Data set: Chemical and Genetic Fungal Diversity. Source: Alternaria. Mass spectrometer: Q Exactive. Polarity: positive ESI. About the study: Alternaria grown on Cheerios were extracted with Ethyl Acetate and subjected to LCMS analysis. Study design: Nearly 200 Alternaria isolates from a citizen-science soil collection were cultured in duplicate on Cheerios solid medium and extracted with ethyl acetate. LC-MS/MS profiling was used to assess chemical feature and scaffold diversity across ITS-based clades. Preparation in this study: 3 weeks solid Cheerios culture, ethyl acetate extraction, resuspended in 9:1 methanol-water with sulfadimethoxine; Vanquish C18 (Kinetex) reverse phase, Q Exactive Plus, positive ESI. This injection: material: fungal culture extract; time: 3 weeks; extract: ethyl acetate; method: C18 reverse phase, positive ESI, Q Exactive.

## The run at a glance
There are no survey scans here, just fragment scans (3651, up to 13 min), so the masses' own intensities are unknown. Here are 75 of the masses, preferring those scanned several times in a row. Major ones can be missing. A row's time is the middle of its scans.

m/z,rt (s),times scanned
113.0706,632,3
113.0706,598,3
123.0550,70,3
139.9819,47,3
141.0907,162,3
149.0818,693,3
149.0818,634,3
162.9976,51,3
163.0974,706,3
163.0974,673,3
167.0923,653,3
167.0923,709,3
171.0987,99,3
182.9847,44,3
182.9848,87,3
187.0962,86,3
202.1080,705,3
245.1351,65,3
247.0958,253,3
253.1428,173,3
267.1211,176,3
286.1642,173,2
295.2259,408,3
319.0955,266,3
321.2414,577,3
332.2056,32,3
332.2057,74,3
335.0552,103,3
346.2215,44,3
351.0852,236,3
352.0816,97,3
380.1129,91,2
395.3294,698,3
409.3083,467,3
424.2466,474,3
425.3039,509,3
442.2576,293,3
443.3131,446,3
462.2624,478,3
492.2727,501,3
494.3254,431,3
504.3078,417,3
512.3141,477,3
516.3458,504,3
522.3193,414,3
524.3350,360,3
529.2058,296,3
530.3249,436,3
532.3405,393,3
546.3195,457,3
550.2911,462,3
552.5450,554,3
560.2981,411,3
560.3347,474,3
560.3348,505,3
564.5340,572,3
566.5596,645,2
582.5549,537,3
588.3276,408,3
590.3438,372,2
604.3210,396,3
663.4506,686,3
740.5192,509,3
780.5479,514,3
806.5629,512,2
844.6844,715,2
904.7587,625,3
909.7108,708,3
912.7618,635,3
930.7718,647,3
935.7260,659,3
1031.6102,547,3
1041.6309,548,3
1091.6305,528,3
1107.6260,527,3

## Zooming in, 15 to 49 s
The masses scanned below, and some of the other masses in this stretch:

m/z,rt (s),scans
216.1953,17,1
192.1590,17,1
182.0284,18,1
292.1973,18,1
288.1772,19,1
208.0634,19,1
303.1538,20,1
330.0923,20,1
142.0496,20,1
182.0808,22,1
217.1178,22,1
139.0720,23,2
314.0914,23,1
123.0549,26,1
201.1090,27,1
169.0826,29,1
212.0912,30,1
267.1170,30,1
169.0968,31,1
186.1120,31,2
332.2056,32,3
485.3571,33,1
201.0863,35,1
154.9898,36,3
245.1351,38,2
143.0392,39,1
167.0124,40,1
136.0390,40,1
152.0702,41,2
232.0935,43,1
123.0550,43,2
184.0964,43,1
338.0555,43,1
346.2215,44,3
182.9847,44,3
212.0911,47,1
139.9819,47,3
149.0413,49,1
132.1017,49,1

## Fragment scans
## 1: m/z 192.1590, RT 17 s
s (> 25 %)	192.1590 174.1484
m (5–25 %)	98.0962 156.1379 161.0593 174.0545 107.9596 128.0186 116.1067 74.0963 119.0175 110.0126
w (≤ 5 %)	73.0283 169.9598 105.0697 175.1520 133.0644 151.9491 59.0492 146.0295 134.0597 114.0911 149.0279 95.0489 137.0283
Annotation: Ion C9H22NO3+, likely [M+H]+ of C9H21NO3; structure open.
Peak assignments: 59.0492 C3H7O+; 73.0283 C3H5O2+; 74.0963 C4H12N+; 98.0962 C6H12N+; 105.0697 C8H9+; 116.1067 C6H14NO+; 156.1379 C9H18NO+; 174.1484 C9H20NO2+; 192.1590 precursor
Chance of each structure for C9H21NO3 [M+H]+: 41% Triisopropanolamine, CC(O)CN(CC(C)O)CC(C)O; 5% 1-[2-hydroxypropan-2-yl(1-hydroxypropyl)amino]propan-1-ol, CCC(O)N(C(O)CC)C(C)(C)O; 54% not listed

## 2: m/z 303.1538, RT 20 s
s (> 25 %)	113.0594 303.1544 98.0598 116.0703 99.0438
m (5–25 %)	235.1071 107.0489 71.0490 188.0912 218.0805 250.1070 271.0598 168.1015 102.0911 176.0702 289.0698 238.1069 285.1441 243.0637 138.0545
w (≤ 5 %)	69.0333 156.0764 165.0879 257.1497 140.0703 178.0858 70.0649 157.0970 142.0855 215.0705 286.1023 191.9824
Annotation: Composition C13H23N2O6+; not identified further.
Peak assignments: 69.0333 C4H5O+; 71.0490 C4H7O+; 98.0598 C5H8NO+; 99.0438 C5H7O2+; 102.0911 C5H12NO+; 107.0489 C7H7O+; 113.0594 C6H9O2+; 116.0703 C5H10NO2+; 138.0545 C7H8NO2+; 168.1015 C9H14NO2+; 176.0702 C10H10NO2+; 188.0912 C8H14NO4+; 218.0805 C12H12NO3+; 235.1071 C12H15N2O3+; 238.1069 C12H16NO4+; 250.1070 C13H16NO4+; 285.1441 C13H21N2O5+; 303.1544 precursor

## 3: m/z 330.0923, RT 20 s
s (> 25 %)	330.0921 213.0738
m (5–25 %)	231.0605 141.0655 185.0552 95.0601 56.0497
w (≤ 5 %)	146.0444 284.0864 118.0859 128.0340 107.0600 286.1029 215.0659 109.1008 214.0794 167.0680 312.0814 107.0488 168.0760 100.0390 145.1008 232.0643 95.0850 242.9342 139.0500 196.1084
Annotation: Ion formula probably C12H16N3O8+.
Peak assignments: 56.0497 C3H6N+; 95.0601 C5H7N2+; 100.0390 C4H6NO2+; 107.0488 C7H7O+; 107.0600 C6H7N2+; 109.1008 C8H13+; 118.0859 C5H12NO2+; 128.0340 C5H6NO3+; 141.0655 C6H9N2O2+; 146.0444 C5H8NO4+; 168.0760 C7H10N3O2+; 185.0552 C7H9N2O4+; 213.0738 C8H11N3O4+•; 215.0659 C8H11N2O5+; 231.0605 C8H11N2O6+; 284.0864 C11H14N3O6+; 286.1029 C11H16N3O6+; 312.0814 C12H14N3O7+; 330.0921 precursor

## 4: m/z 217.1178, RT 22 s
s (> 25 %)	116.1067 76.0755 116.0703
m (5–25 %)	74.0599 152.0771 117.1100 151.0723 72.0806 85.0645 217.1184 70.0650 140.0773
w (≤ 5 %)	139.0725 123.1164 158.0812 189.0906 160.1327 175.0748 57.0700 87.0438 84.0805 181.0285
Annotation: Ion C9H17N2O4+, likely [M+H]+ of C9H16N2O4; structure open. Class: Carboxylic acids and derivatives.
Peak assignments: 70.0650 C4H8N+; 72.0806 C4H10N+; 74.0599 C3H8NO+; 76.0755 C3H10NO+; 85.0645 C5H9O+; 116.0703 C5H10NO2+; 116.1067 C6H14NO+; 158.0812 C7H12NO3+; 217.1184 precursor

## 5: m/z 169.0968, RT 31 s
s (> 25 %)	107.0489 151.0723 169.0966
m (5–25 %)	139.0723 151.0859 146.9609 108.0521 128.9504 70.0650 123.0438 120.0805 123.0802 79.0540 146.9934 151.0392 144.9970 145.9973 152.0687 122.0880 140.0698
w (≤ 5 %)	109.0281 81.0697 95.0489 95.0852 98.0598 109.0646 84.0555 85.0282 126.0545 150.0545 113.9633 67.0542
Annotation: Composition C8H13N2O2+; not identified further.
Peak assignments: 70.0650 C4H8N+; 79.0540 C6H7+; 81.0697 C6H9+; 95.0489 C6H7O+; 107.0489 C7H7O+; 109.0281 C6H5O2+; 123.0438 C7H7O2+; 140.0698 C7H10NO2+; 151.0859 C8H11N2O+; 169.0966 precursor

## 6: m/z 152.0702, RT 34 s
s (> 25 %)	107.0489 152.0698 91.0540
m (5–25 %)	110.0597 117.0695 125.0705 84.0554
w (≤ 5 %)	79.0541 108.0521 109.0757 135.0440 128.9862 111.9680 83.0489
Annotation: Ion C8H10NO2+, likely [M+H]+ of C8H9NO2; structure open.
Peak assignments: 79.0541 C6H7+; 91.0540 C7H7+; 107.0489 C7H7O+; 110.0597 C6H8NO+; 152.0698 precursor

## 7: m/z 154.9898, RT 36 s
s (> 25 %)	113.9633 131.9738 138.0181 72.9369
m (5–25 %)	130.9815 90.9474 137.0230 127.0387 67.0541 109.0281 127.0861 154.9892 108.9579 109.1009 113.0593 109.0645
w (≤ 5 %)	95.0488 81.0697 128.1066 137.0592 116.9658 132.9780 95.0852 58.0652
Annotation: Likely iron adduct ion: FeC4H7N2O+.

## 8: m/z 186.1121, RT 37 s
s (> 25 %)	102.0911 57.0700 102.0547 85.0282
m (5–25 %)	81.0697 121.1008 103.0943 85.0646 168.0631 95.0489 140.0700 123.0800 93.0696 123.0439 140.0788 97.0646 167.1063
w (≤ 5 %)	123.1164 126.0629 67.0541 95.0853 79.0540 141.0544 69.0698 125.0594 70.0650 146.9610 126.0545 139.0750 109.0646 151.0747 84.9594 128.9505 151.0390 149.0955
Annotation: Ion C9H16NO3+, likely [M+H]+ of C9H15NO3; structure open.
Peak assignments: 57.0700 C4H9+; 67.0541 C5H7+; 69.0698 C5H9+; 70.0650 C4H8N+; 79.0540 C6H7+; 81.0697 C6H9+; 85.0282 C4H5O2+; 85.0646 C5H9O+; 93.0696 C7H9+; 95.0489 C6H7O+; 95.0853 C7H11+; 97.0646 C6H9O+; 102.0547 C4H8NO2+; 102.0911 C5H12NO+; 123.0439 C7H7O2+; 123.0800 C8H11O+; 125.0594 C7H9O2+; 140.0700 C7H10NO2+; 141.0544 C7H9O3+
Chance of each structure for C9H15NO3 [M+H]+: 7% CC(=O)CC(=O)NC(=O)CC(C)C (in silico); 6% 2-methyl-N-(3-oxobutanoyl)butanamide, CCC(C)C(=O)NC(=O)CC(C)=O; 4% N-(3-oxobutanoyl)pentanamide, CCCCC(=O)NC(=O)CC(C)=O; 83% not listed

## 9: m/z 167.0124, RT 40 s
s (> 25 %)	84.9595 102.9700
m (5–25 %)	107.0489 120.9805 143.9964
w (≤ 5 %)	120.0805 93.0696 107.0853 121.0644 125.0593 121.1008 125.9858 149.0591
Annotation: Likely calcium adduct ion: CaC5H7N2O2+.

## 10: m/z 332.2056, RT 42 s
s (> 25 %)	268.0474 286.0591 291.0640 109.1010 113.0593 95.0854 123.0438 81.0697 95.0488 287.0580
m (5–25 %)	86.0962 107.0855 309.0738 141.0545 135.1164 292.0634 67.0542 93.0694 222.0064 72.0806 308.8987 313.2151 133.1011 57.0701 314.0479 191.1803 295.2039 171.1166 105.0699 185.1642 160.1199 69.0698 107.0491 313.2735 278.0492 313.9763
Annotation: Ion formula probably C16H30NO6+. This scan alone may not settle the call.

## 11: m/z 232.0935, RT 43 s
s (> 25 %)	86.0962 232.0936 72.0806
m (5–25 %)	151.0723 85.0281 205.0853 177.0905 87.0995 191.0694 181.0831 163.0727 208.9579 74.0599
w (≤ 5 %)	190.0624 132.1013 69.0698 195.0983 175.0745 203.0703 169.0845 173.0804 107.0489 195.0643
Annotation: Ion C11H15NNaO3+, likely [M+Na]+ of C11H15NO3; structure open. This ion alone may not settle the call.
Peak assignments: 69.0698 C5H9+; 72.0806 C4H10N+; 74.0599 C3H8NO+; 85.0281 C4H5O2+; 86.0962 C5H12N+; 151.0723 C7H12NaO2+; 163.0727 C8H12NaO2+; 177.0905 C11H13O2+; 191.0694 C11H11O3+; 232.0936 precursor

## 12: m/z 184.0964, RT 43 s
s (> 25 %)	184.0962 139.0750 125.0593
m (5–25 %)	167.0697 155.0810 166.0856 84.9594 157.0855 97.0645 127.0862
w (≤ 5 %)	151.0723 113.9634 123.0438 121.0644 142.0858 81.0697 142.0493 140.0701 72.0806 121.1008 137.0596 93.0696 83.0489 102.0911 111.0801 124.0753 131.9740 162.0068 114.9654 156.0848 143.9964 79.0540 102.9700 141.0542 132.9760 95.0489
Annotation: Ion C9H14NO3+, likely [M+H]+ of C9H13NO3; structure open.
Peak assignments: 72.0806 C4H10N+; 79.0540 C6H7+; 81.0697 C6H9+; 83.0489 C5H7O+; 93.0696 C7H9+; 95.0489 C6H7O+; 97.0645 C6H9O+; 102.0911 C5H12NO+; 111.0801 C7H11O+; 121.0644 C8H9O+; 123.0438 C7H7O2+; 124.0753 C7H10NO+; 125.0593 C7H9O2+; 137.0596 C8H9O2+; 139.0750 C8H11O2+; 140.0701 C7H10NO2+; 141.0542 C7H9O3+; 142.0493 C6H8NO3+; 142.0858 C7H12NO2+; 157.0855 C8H13O3+; 166.0856 C9H12NO2+; 167.0697 C9H11O3+; 184.0962 precursor
Chance of each structure for C9H13NO3 [M+H]+: 19% 3-Aipta, CC(=O)C1=C(O)C(C(C)C)NC1=O; 81% not listed

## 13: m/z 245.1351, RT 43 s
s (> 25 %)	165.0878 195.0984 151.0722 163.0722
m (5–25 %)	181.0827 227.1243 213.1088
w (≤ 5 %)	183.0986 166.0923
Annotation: Ion formula probably C8H17N6O3+.
Peak assignments: 163.0722 C6H7N6+; 165.0878 C6H9N6+; 181.0827 C6H9N6O+; 195.0984 C7H11N6O+; 213.1088 C7H13N6O2+; 227.1243 C8H15N6O2+

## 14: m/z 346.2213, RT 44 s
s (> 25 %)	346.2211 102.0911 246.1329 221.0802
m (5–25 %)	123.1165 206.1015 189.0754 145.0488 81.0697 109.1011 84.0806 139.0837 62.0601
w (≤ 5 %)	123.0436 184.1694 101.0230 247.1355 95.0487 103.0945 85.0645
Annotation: Ion C17H32NO6+, likely [M+H]+ of C17H31NO6; structure open.
Peak assignments: 62.0601 C2H8NO+; 81.0697 C6H9+; 84.0806 C5H10N+; 102.0911 C5H12NO+; 109.1011 C8H13+; 123.0436 C7H7O2+; 123.1165 C9H15+; 145.0488 C6H9O4+; 184.1694 C11H22NO+; 189.0754 C8H13O5+; 206.1015 C8H16NO5+; 246.1329 C11H20NO5+; 346.2211 precursor
Chance of each structure for C17H31NO6 [M+H]+: 16% CC1(C)CC(O)CC(C)(C)N1CCOC(=O)CCC(=O)OCCO (in silico); 3% COC(=O)CC(OCCN1C(C)(C)CC(O)CC1(C)C)C(=O)OC; 81% not listed

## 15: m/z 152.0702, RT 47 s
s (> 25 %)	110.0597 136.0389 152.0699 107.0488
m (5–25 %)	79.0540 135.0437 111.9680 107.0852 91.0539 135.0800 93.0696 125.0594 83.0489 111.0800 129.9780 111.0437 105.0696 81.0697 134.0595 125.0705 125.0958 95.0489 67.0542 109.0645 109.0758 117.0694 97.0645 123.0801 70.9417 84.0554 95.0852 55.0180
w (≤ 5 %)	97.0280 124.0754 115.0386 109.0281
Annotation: Composition C8H10NO2+; not identified further.
Peak assignments: 55.0180 C3H3O+; 67.0542 C5H7+; 79.0540 C6H7+; 81.0697 C6H9+; 83.0489 C5H7O+; 91.0539 C7H7+; 93.0696 C7H9+; 95.0489 C6H7O+; 97.0280 C5H5O2+; 97.0645 C6H9O+; 107.0488 C7H7O+; 109.0645 C7H9O+; 110.0597 C6H8NO+; 111.0437 C6H7O2+; 124.0754 C7H10NO+; 125.0594 C7H9O2+; 134.0595 C8H8NO+; 135.0437 C8H7O2+; 136.0389 C7H6NO2+; 152.0699 precursor

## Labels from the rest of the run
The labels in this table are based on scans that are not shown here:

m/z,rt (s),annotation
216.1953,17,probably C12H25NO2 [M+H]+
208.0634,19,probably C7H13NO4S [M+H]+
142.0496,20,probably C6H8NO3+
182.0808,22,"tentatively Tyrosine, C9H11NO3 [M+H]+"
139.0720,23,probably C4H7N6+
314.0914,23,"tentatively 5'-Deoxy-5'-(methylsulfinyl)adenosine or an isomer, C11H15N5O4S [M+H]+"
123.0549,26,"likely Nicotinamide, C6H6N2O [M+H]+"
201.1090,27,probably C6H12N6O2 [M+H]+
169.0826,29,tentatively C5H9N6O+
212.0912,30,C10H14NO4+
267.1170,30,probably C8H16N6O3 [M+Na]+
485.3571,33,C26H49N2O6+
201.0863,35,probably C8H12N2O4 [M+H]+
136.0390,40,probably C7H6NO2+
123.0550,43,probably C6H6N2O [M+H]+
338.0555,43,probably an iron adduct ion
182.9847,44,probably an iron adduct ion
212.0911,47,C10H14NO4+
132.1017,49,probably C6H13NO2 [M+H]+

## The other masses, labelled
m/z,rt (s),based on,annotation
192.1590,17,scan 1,probably C9H21NO3 [M+H]+
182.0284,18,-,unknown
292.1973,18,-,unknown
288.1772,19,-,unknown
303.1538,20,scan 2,C13H23N2O6+
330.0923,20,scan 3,tentatively C12H16N3O8+
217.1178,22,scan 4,probably C9H16N2O4 [M+H]+
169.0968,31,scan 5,C8H13N2O2+
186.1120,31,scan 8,probably C9H15NO3 [M+H]+
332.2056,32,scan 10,tentatively C16H30NO6+
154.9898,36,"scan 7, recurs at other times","probably an iron adduct ion (perhaps background, or a peak's tail)"
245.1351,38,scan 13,tentatively C8H17N6O3+
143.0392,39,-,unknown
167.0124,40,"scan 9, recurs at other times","probably a calcium adduct ion (perhaps background, or a peak's tail)"
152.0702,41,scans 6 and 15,probably C8H9NO2 [M+H]+
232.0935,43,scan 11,probably C11H15NO3 [M+Na]+
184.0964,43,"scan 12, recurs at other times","probably C9H13NO3 [M+H]+ (perhaps background, or a peak's tail)"
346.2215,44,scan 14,probably C17H31NO6 [M+H]+
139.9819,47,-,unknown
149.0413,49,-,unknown